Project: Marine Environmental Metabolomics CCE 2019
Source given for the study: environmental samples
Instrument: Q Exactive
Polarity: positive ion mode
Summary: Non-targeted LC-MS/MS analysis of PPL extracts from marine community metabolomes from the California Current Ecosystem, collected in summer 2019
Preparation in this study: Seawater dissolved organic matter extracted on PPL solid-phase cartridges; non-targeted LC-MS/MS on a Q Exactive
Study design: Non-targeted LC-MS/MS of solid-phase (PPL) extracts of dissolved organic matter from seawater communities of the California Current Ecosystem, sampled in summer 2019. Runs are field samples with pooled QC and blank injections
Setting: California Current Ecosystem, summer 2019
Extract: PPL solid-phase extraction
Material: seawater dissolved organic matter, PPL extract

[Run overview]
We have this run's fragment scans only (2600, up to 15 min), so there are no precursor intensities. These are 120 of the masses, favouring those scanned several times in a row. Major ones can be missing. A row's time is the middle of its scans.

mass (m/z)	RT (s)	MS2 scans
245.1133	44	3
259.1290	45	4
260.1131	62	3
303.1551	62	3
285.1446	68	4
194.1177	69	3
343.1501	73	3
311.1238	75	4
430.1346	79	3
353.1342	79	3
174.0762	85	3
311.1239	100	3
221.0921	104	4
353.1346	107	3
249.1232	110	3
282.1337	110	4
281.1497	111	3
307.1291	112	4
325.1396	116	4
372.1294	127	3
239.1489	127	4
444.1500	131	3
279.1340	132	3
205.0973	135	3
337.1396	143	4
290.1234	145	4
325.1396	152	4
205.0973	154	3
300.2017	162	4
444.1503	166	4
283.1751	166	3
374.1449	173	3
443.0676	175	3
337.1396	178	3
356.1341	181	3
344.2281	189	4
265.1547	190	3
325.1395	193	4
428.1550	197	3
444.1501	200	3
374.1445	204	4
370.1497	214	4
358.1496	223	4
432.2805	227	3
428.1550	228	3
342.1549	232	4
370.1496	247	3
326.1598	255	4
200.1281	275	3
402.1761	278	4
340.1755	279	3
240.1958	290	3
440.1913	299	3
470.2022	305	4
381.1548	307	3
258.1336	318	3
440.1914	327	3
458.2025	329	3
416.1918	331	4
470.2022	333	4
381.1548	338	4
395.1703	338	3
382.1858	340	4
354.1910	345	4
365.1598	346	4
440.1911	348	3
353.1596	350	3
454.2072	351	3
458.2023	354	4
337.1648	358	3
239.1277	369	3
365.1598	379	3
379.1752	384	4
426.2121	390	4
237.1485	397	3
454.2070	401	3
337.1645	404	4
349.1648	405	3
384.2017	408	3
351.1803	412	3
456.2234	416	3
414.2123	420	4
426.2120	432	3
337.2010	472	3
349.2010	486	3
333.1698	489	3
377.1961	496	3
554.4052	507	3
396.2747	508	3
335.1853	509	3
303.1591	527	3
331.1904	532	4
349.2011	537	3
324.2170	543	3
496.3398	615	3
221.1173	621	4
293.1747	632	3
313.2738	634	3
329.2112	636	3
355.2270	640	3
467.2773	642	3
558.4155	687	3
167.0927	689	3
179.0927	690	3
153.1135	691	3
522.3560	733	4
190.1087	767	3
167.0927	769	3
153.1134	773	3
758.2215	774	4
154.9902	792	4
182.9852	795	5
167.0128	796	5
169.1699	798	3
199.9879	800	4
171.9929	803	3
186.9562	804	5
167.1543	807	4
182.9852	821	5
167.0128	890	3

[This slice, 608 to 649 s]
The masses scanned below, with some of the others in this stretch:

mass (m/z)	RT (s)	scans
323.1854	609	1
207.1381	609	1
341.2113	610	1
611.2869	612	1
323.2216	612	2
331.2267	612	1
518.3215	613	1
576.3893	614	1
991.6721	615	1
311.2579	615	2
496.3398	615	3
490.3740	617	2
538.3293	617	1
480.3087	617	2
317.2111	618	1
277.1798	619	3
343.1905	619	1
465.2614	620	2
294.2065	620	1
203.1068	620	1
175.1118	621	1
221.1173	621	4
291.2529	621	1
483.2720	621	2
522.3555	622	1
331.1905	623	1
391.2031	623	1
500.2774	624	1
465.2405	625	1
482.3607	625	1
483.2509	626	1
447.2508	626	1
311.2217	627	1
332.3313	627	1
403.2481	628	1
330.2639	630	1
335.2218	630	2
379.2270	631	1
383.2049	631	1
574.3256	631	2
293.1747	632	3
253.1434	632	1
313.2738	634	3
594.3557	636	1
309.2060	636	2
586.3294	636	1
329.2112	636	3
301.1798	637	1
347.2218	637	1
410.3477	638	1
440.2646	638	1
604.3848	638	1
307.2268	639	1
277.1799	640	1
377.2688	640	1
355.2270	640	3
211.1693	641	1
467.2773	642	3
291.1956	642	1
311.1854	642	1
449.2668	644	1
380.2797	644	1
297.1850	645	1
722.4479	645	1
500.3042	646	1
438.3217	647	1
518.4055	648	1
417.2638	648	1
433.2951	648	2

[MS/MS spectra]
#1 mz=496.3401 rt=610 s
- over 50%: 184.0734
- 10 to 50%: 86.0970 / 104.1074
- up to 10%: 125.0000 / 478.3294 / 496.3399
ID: Lipid: LPC 16:0 (C24H50NO7P, [M+H]+).
Peak formulas, by exact mass:
496.3399 C24H51NO7P+ (precursor)
184.0734 C5H15NO4P+
125.0000 C2H6O4P+
104.1074 C5H14NO+
86.0970 C5H12N+

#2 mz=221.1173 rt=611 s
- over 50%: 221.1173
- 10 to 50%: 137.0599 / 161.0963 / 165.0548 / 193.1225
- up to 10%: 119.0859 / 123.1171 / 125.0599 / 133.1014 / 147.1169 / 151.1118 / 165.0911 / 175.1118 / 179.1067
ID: Composition C13H17O3+; not identified further.
Peak formulas, by exact mass:
221.1173 C13H17O3+ (precursor)
193.1225 C12H17O2+ (loss of CO)
179.1067 C11H15O2+ (loss of C2H2O)
175.1118 C12H15O+ (loss of CH2O2)
165.0911 C10H13O2+ (loss of C3H4O)
165.0548 C9H9O3+ (loss of C4H8)
161.0963 C11H13O+ (loss of C2H4O2)
151.1118 C10H15O+ (loss of C3H2O2)
147.1169 C11H15+ (loss of C2H2O3)
137.0599 C8H9O2+ (loss of C5H8O)
125.0599 C7H9O2+ (loss of C6H8O)
123.1171 C9H15+ (loss of C4H2O3)
119.0859 C9H11+

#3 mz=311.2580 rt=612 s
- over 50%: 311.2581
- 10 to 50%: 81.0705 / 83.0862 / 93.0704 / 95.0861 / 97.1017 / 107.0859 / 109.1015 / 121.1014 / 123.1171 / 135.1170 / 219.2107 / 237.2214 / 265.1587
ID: Composition C19H35O3+; not identified further. Likely class: Glycerolipids.
Peak formulas, by exact mass:
311.2581 C19H35O3+ (precursor)
237.2214 C16H29O+ (loss of C3H6O2)
219.2107 C16H27+ (loss of C3H8O3)
135.1170 C10H15+
123.1171 C9H15+
109.1015 C8H13+
107.0859 C8H11+
97.1017 C7H13+
95.0861 C7H11+
93.0704 C7H9+
83.0862 C6H11+
81.0705 C6H9+

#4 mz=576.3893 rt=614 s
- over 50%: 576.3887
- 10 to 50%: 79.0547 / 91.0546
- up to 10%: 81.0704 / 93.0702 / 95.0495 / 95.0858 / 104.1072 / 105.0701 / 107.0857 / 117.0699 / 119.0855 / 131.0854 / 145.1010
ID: Composition C33H54NO7+; not identified further.
Peak formulas, by exact mass:
576.3887 C33H54NO7+ (precursor)
131.0854 C10H11+
119.0855 C9H11+
117.0699 C9H9+
107.0857 C8H11+
105.0701 C8H9+
104.1072 C5H14NO+
95.0858 C7H11+
95.0495 C6H7O+
93.0702 C7H9+
91.0546 C7H7+
81.0704 C6H9+
79.0547 C6H7+

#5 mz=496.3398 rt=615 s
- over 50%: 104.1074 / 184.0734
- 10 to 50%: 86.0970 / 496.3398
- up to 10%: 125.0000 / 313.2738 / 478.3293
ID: LPC 16:0, C24H50NO7P, [M+H]+; lysophosphatidylcholine by its class-specific fragments.
Peak formulas, by exact mass:
496.3398 C24H51NO7P+ (precursor)
478.3293 C24H49NO6P+ (loss of H2O)
184.0734 C5H15NO4P+
125.0000 C2H6O4P+
104.1074 C5H14NO+
86.0970 C5H12N+

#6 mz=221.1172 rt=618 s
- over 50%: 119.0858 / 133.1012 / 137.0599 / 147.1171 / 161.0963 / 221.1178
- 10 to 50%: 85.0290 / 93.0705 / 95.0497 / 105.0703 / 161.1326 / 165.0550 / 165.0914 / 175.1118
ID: Composition C13H17O3+; not identified further.
Peak formulas, by exact mass:
221.1178 C13H17O3+ (precursor)
175.1118 C12H15O+ (loss of CH2O2)
165.0914 C10H13O2+ (loss of C3H4O)
165.0550 C9H9O3+ (loss of C4H8)
161.0963 C11H13O+ (loss of C2H4O2)
147.1171 C11H15+ (loss of C2H2O3)
137.0599 C8H9O2+ (loss of C5H8O)
119.0858 C9H11+
105.0703 C8H9+
95.0497 C6H7O+
93.0705 C7H9+
85.0290 C4H5O2+

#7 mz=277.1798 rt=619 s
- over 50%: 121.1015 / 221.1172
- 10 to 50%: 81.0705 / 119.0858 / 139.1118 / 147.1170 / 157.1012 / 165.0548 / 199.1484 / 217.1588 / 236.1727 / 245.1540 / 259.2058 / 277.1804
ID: Composition C17H25O3+; not identified further.
Peak formulas, by exact mass:
277.1804 C17H25O3+ (precursor)
245.1540 C16H21O2+ (loss of CH4O)
221.1172 C13H17O3+ (loss of C4H8)
217.1588 C15H21O+ (loss of C2H4O2)
199.1484 C15H19+ (loss of C2H6O3)
165.0548 C9H9O3+
157.1012 C12H13+
147.1170 C11H15+
139.1118 C9H15O+
119.0858 C9H11+
81.0705 C6H9+

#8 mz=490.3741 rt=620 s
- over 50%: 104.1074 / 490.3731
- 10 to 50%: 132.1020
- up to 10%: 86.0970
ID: Composition C26H52NO7+; not identified further.
Peak formulas, by exact mass:
490.3731 C26H52NO7+ (precursor)
132.1020 C6H14NO2+
104.1074 C5H14NO+

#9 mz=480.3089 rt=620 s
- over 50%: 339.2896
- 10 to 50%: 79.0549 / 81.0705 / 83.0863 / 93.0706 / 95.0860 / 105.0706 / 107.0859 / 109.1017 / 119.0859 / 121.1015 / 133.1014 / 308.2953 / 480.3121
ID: [M+H]+ of LPE 18:1, C23H46NO7P (rule-based lipid annotation).
Peak formulas, by exact mass:
480.3121 C23H47NO7P+ (precursor)
339.2896 C21H39O3+
308.2953 C20H38NO+
119.0859 C9H11+
109.1017 C8H13+
107.0859 C8H11+
105.0706 C8H9+
95.0860 C7H11+
93.0706 C7H9+
83.0863 C6H11+
81.0705 C6H9+
79.0549 C6H7+

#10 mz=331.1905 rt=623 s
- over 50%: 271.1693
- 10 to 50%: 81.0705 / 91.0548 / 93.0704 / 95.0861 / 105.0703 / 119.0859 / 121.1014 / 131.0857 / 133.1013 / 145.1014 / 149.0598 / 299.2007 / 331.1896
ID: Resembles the [M+H]+ spectrum of 4-Androsten-11beta-ol-3,17-dione (CC12CC(O)C3C(CCC4=CC(=O)CCC43C)C1CCC2=O, m/z 303.1955); the precursor differs by +CO. That gives C20H26O4 ([M+H]+). The scaffold is a hypothesis.
Peak formulas, by exact mass:
331.1896 C20H27O4+ (precursor)
149.0598 C9H9O2+
131.0857 C10H11+
119.0859 C9H11+
105.0703 C8H9+
95.0861 C7H11+
93.0704 C7H9+
91.0548 C7H7+
81.0705 C6H9+

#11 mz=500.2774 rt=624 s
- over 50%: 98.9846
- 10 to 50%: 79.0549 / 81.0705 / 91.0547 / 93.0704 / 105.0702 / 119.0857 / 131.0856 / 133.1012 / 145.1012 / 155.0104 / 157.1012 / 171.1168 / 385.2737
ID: Probably LPA 22:6, C25H39O7P, as [M+NH4]+.
Peak formulas, by exact mass:
171.1168 C13H15+
157.1012 C12H13+
155.0104 C3H8O5P+
131.0856 C10H11+
119.0857 C9H11+
105.0702 C8H9+
98.9846 H4O4P+
93.0704 C7H9+
91.0547 C7H7+
81.0705 C6H9+
79.0549 C6H7+

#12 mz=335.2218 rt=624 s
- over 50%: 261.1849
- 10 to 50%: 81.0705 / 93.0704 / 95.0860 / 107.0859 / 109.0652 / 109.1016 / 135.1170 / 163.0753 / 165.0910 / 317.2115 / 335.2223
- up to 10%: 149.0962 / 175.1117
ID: C20H31O4+; most likely C20H30O4 as [M+H]+. No structure assigned.
Peak formulas, by exact mass:
335.2223 C20H31O4+ (precursor)
317.2115 C20H29O3+ (loss of H2O)
261.1849 C17H25O2+ (loss of C3H6O2)
175.1117 C12H15O+
165.0910 C10H13O2+
163.0753 C10H11O2+
149.0962 C10H13O+
135.1170 C10H15+
109.1016 C8H13+
109.0652 C7H9O+
107.0859 C8H11+
95.0860 C7H11+
93.0704 C7H9+
81.0705 C6H9+

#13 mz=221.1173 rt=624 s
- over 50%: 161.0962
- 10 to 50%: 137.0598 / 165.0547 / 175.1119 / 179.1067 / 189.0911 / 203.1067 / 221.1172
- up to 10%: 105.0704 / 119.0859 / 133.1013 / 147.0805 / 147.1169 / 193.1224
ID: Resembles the [M+H-H2O]+ spectrum of Vanylglycol (COc1cc(C(O)CO)ccc1O, m/z 167.0703); the precursor differs by +C4H6. Ion formula C13H17O3+. The scaffold is a hypothesis.
Peak formulas, by exact mass:
221.1172 C13H17O3+ (precursor)
203.1067 C13H15O2+ (loss of H2O)
189.0911 C12H13O2+ (loss of CH4O)
179.1067 C11H15O2+ (loss of C2H2O)
175.1119 C12H15O+ (loss of CH2O2)
161.0962 C11H13O+ (loss of C2H4O2)
147.0805 C10H11O+ (loss of C3H6O2)
137.0598 C8H9O2+ (loss of C5H8O)

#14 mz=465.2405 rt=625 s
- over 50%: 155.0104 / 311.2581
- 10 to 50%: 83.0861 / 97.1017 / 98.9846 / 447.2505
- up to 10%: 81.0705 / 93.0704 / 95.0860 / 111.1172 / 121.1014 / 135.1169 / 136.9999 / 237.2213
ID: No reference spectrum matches. Tentative formulas, best first: C25H38O6P+, score 0.17. Fragments with one fitting formula: 135.1169 C10H15+, 97.1017 C7H13+, 95.0860 C7H11+, 83.0861 C6H11+, 81.0705 C6H9+.

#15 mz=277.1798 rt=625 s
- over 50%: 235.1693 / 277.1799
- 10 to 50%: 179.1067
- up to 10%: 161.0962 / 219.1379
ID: Composition C17H25O3+; not identified further.
Peak formulas, by exact mass:
277.1799 C17H25O3+ (precursor)
235.1693 C15H23O2+ (loss of C2H2O)
179.1067 C11H15O2+ (loss of C6H10O)

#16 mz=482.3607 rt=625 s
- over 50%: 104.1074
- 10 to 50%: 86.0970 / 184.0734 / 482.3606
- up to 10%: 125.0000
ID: Probably LPC O-16:0, C24H52NO6P, as [M+H]+.
Peak formulas, by exact mass:
482.3606 C24H53NO6P+ (precursor)
184.0734 C5H15NO4P+
125.0000 C2H6O4P+
104.1074 C5H14NO+
86.0970 C5H12N+

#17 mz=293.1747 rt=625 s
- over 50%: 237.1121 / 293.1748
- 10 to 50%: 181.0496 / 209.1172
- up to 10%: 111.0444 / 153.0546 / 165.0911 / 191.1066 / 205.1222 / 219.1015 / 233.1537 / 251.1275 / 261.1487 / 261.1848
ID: C17H25O4+; most likely C17H24O4 as [M+H]+. No structure assigned.
Peak formulas, by exact mass:
293.1748 C17H25O4+ (precursor)
261.1487 C16H21O3+ (loss of CH4O)
251.1275 C14H19O4+ (loss of C3H6)
237.1121 C13H17O4+ (loss of C4H8)
233.1537 C15H21O2+ (loss of C2H4O2)
219.1015 C13H15O3+ (loss of C4H10O)
209.1172 C12H17O3+ (loss of C5H8O)
205.1222 C13H17O2+ (loss of C4H8O2)
191.1066 C12H15O2+
181.0496 C9H9O4+
165.0911 C10H13O2+
153.0546 C8H9O3+
111.0444 C6H7O2+

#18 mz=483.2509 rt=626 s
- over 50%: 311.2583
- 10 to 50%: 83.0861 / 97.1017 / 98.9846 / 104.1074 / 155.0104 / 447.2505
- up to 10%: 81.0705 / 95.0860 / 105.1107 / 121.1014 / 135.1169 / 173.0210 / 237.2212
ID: Appears at about the same time as scan 11, and the two masses fit one molecule, C25H39O7P, as [M+NH4]+ there and [M+H]+ here. The ion is then C25H40O7P+.
Peak formulas, by exact mass:
311.2583 C19H35O3+
237.2212 C16H29O+
155.0104 C3H8O5P+
98.9846 H4O4P+
97.1017 C7H13+
83.0861 C6H11+
81.0705 C6H9+

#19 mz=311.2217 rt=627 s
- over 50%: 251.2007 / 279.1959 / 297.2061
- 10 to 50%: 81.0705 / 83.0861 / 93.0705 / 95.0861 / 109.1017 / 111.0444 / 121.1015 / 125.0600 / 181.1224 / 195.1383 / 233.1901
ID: Composition C18H31O4+; not identified further.
Peak formulas, by exact mass:
297.2061 C17H29O4+ (loss of CH2)
279.1959 C17H27O3+ (loss of CH4O)
251.2007 C16H27O2+ (loss of C2H4O2)
233.1901 C16H25O+ (loss of C2H6O3)
195.1383 C12H19O2+
181.1224 C11H17O2+
125.0600 C7H9O2+
111.0444 C6H7O2+
109.1017 C8H13+
95.0861 C7H11+
93.0705 C7H9+
83.0861 C6H11+
81.0705 C6H9+

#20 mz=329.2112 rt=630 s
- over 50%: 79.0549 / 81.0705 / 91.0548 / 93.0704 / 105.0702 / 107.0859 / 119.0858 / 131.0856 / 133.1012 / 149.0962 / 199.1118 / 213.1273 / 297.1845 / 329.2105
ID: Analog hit: 9-hydroxy-1,4a-dimethyl-7-propan-2-yl-2,3,4,9,10,10a-hexahydrophenanthrene-1-carboxylic acid | CC(C)c1ccc2c(c1)C(O)CC1C(C)(C(=O)O)CCCC21C | [M+H]+ | delta +12.0000 | +C. Likely C21H28O3, observed as [M+H]+. The scaffold is a hypothesis.
Peak formulas, by exact mass:
329.2105 C21H29O3+ (precursor)
213.1273 C15H17O+
199.1118 C14H15O+
149.0962 C10H13O+
131.0856 C10H11+
119.0858 C9H11+
107.0859 C8H11+
105.0702 C8H9+
93.0704 C7H9+
91.0548 C7H7+
81.0705 C6H9+
79.0549 C6H7+

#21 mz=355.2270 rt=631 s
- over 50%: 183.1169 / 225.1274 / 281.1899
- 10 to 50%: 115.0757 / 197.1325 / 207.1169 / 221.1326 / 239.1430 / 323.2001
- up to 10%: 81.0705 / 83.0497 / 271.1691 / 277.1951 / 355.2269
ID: Composition C23H31O3+; not identified further.
Peak formulas, by exact mass:
355.2269 C23H31O3+ (precursor)
281.1899 C20H25O+ (loss of C3H6O2)
277.1951 C21H25+ (loss of C2H6O3)
271.1691 C18H23O2+ (loss of C5H8O)
239.1430 C17H19O+
225.1274 C16H17O+
221.1326 C17H17+
207.1169 C16H15+
197.1325 C15H17+
183.1169 C14H15+
115.0757 C6H11O2+
83.0497 C5H7O+
81.0705 C6H9+

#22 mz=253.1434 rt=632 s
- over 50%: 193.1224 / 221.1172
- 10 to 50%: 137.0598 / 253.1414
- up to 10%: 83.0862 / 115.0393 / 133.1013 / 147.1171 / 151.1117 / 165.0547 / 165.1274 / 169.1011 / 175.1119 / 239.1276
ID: C14H21O4+; most likely C14H20O4 as [M+H]+. No structure assigned.
Peak formulas, by exact mass:
253.1414 C14H21O4+ (precursor)
221.1172 C13H17O3+ (loss of CH4O)
193.1224 C12H17O2+ (loss of C2H4O2)
165.0547 C9H9O3+ (loss of C5H12O)
137.0598 C8H9O2+
115.0393 C5H7O3+
83.0862 C6H11+
Chance of each structure for C14H20O4 [M+H]+:
COC(=O)CCC(=O)C1=C(C)C(=O)CCC1(C)C (in silico), p=0.09
COC(=O)C1(C)CC2C(=O)CC1(C)C(=O)C2(C)C, p=0.07
something else, p=0.84

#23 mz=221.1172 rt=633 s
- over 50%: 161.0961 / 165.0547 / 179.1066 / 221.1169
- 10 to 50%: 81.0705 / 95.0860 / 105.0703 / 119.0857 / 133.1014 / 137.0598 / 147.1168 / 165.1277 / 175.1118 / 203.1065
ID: Composition C13H17O3+; not identified further.
Peak formulas, by exact mass:
221.1169 C13H17O3+ (precursor)
203.1065 C13H15O2+ (loss of H2O)
179.1066 C11H15O2+ (loss of C2H2O)
175.1118 C12H15O+ (loss of CH2O2)
165.1277 C11H17O+ (loss of C2O2)
165.0547 C9H9O3+ (loss of C4H8)
161.0961 C11H13O+ (loss of C2H4O2)
147.1168 C11H15+ (loss of C2H2O3)
137.0598 C8H9O2+ (loss of C5H8O)
119.0857 C9H11+
105.0703 C8H9+
95.0860 C7H11+
81.0705 C6H9+

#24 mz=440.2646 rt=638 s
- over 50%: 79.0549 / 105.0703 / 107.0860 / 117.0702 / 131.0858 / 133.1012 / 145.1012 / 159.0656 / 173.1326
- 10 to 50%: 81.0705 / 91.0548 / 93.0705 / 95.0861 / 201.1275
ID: C23H38NO7+; most likely C23H34O7 as [M+NH4]+. No structure assigned.
Peak formulas, by exact mass:
201.1275 C14H17O+
173.1326 C13H17+
159.0656 C7H11O4+
131.0858 C10H11+
117.0702 C9H9+
107.0860 C8H11+
105.0703 C8H9+
95.0861 C7H11+
93.0705 C7H9+
91.0548 C7H7+
81.0705 C6H9+
79.0549 C6H7+

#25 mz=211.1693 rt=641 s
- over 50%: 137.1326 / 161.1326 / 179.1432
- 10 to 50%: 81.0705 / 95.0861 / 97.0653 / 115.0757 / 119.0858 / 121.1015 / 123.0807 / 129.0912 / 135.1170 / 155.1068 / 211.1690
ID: A weak lead: FA 12:2 methyl ester, C13H22O2, [M+H]+.
Peak formulas, by exact mass:
211.1690 C13H23O2+ (precursor)
179.1432 C12H19O+ (loss of CH4O)
161.1326 C12H17+
155.1068 C9H15O2+ (loss of C4H8)
137.1326 C10H17+ (loss of C3H6O2)
135.1170 C10H15+ (loss of C3H8O2)
129.0912 C7H13O2+ (loss of C6H10)
123.0807 C8H11O+ (loss of C5H12O)
115.0757 C6H11O2+ (loss of C7H12)
97.0653 C6H9O+
95.0861 C7H11+
81.0705 C6H9+

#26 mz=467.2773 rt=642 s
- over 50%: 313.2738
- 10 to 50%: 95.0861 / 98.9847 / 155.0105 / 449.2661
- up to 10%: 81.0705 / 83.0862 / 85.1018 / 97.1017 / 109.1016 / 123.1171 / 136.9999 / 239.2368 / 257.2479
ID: Tentative composition C22H44O8P+.
Peak formulas, by exact mass:
449.2661 C22H42O7P+ (loss of H2O)
313.2738 C19H37O3+
155.0105 C3H8O5P+
136.9999 C3H6O4P+
109.1016 C8H13+
98.9847 H4O4P+
97.1017 C7H13+
95.0861 C7H11+
85.1018 C6H13+
83.0862 C6H11+
81.0705 C6H9+

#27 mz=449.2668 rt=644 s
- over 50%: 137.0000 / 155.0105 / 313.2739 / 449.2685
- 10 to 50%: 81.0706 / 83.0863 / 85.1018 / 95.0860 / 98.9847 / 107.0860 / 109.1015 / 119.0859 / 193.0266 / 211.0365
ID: Tentative composition C22H42O7P+. This spectrum alone may not be enough to confirm it.
Peak formulas, by exact mass:
449.2685 C22H42O7P+ (precursor)
313.2739 C19H37O3+
211.0365 C6H12O6P+
193.0266 C6H10O5P+
155.0105 C3H8O5P+
137.0000 C3H6O4P+
119.0859 C9H11+
109.1015 C8H13+
107.0860 C8H11+
98.9847 H4O4P+
95.0860 C7H11+
85.1018 C6H13+
83.0863 C6H11+
81.0706 C6H9+
Chance of each structure for C22H41O7P [M+H]+:
CCCCCC=CCC=CCCCCCCCC(=O)OCC(O)COP(=O)(O)OC, p=0.27
CCCCCC=CCC=CCCCCCCCC(=O)OC(CO)COP(=O)(O)OC (in silico), p=0.03
something else, p=0.70

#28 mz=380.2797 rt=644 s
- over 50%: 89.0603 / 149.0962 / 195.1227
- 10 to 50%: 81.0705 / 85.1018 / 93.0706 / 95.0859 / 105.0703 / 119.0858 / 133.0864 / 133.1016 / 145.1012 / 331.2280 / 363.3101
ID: C22H38NO4+; most likely C22H34O4 as [M+NH4]+. No structure assigned.
Peak formulas, by exact mass:
331.2280 C21H31O3+
149.0962 C10H13O+
119.0858 C9H11+
105.0703 C8H9+
95.0859 C7H11+
93.0706 C7H9+
85.1018 C6H13+
81.0705 C6H9+

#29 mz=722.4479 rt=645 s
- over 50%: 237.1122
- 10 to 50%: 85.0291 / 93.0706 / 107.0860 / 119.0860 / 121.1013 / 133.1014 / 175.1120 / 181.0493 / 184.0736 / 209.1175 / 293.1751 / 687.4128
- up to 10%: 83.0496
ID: C39H64NO11+; most likely C39H60O11 as [M+NH4]+. No structure assigned. This scan alone may not settle the call.
Peak formulas, by exact mass:
687.4128 C39H59O10+ (loss of H2O + NH3)
293.1751 C17H25O4+
237.1122 C13H17O4+
209.1175 C12H17O3+
181.0493 C9H9O4+
175.1120 C12H15O+
119.0860 C9H11+
107.0860 C8H11+
93.0706 C7H9+
85.0291 C4H5O2+
83.0496 C5H7O+

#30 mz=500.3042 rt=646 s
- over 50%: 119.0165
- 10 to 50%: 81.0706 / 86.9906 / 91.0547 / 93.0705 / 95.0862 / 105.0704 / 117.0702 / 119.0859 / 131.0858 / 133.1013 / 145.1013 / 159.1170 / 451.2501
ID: C26H46NO6S+; most likely C26H42O6S as [M+NH4]+. No structure assigned.
Peak formulas, by exact mass:
159.1170 C12H15+
131.0858 C10H11+
119.0859 C9H11+
119.0165 C4H7O2S+
117.0702 C9H9+
105.0704 C8H9+
95.0862 C7H11+
93.0705 C7H9+
91.0547 C7H7+
86.9906 C3H3OS+
81.0706 C6H9+

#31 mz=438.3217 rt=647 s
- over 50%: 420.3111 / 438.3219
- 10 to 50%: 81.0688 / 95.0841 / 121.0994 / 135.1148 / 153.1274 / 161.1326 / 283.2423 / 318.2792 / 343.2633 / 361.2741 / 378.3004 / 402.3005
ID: Composition C25H44NO5+; not identified further.
Peak formulas, by exact mass:
438.3219 C25H44NO5+ (precursor)
420.3111 C25H42NO4+ (loss of H2O)
402.3005 C25H40NO3+ (loss of 2 H2O)
378.3004 C23H40NO3+ (loss of C2H4O2)
361.2741 C23H37O3+ (loss of C2H7NO2)
343.2633 C23H35O2+
318.2792 C21H36NO+
161.1326 C12H17+
153.1274 C10H17O+

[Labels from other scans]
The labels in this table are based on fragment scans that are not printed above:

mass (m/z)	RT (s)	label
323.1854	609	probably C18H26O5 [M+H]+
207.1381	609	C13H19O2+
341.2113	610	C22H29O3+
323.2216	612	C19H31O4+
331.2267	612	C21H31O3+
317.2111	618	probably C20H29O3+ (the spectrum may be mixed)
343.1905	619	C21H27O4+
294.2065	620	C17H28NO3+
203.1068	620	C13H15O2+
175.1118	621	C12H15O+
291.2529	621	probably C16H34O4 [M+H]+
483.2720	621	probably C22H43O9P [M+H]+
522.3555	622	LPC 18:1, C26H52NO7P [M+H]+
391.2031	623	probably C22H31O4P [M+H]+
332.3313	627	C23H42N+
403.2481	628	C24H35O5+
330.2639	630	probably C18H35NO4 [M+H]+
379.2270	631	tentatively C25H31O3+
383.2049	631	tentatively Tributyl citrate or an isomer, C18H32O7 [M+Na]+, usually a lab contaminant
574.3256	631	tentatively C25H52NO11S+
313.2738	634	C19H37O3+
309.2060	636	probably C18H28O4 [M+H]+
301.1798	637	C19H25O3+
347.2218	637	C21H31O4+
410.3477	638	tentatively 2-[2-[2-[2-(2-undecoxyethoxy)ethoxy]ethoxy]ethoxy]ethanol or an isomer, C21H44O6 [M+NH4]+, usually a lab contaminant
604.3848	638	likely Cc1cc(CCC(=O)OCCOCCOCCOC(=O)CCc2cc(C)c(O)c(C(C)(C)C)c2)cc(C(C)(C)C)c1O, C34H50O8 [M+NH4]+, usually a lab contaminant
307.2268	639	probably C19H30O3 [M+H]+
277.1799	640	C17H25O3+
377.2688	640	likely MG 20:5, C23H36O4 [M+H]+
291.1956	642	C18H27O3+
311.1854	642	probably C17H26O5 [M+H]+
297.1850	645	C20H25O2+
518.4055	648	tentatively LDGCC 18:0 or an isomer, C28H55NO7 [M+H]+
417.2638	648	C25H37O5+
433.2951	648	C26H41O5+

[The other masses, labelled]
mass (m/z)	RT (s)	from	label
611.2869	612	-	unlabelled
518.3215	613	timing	probably [M+Na]+ of the molecule that gives 496.3398 (LPC 16:0)
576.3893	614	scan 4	C33H54NO7+
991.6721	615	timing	probably [2M+H]+ of the molecule that gives 496.3398 (LPC 16:0)
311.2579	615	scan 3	C19H35O3+
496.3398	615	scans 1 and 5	LPC 16:0, C24H50NO7P [M+H]+
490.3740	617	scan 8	C26H52NO7+
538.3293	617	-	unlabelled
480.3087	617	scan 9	LPE 18:1, C23H46NO7P [M+H]+
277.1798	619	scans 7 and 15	C17H25O3+
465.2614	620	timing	probably [M+H-H2O]+ of the molecule that gives 483.2720 (C22H43O9P)
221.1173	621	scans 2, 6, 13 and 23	C13H17O3+
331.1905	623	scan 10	probably C20H26O4 [M+H]+
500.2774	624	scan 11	likely LPA 22:6, C25H39O7P [M+NH4]+
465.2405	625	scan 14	unlabelled
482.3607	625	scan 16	likely LPC O-16:0, C24H52NO6P [M+H]+
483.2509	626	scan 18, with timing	probably [M+H]+ of the molecule that gives 500.2774 (likely LPA 22:6)
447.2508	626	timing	probably [M+H-2H2O]+ of the molecule that gives 483.2720 (C22H43O9P)
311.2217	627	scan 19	C18H31O4+
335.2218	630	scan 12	probably C20H30O4 [M+H]+
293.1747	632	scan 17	probably C17H24O4 [M+H]+
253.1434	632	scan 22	probably C14H20O4 [M+H]+
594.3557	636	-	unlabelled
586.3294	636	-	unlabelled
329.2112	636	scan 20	probably C21H28O3 [M+H]+
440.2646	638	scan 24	probably C23H34O7 [M+NH4]+
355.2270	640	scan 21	C23H31O3+
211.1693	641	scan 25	tentatively FA 12:2 methyl ester, C13H22O2 [M+H]+
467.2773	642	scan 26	tentatively C22H44O8P+
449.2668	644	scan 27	tentatively C22H42O7P+
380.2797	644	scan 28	probably C22H34O4 [M+NH4]+
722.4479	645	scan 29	probably C39H60O11 [M+NH4]+
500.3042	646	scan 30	probably C26H42O6S [M+NH4]+
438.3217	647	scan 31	C25H44NO5+

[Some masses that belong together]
- At 615 s, 3 masses probably come from one molecule, LPC 16:0 (C24H50NO7P): 496.3398 [M+H]+, 518.3215 [M+Na]+ and 991.6721 [2M+H]+.
- At 621 s, 3 masses probably come from one molecule, C22H43O9P: 483.2720 [M+H]+, 465.2614 [M+H-H2O]+ and 447.2508 [M+H-2H2O]+.
- At 624 s, 2 masses probably come from one molecule, likely LPA 22:6 (C25H39O7P): 500.2774 [M+NH4]+ and 483.2509 [M+H]+.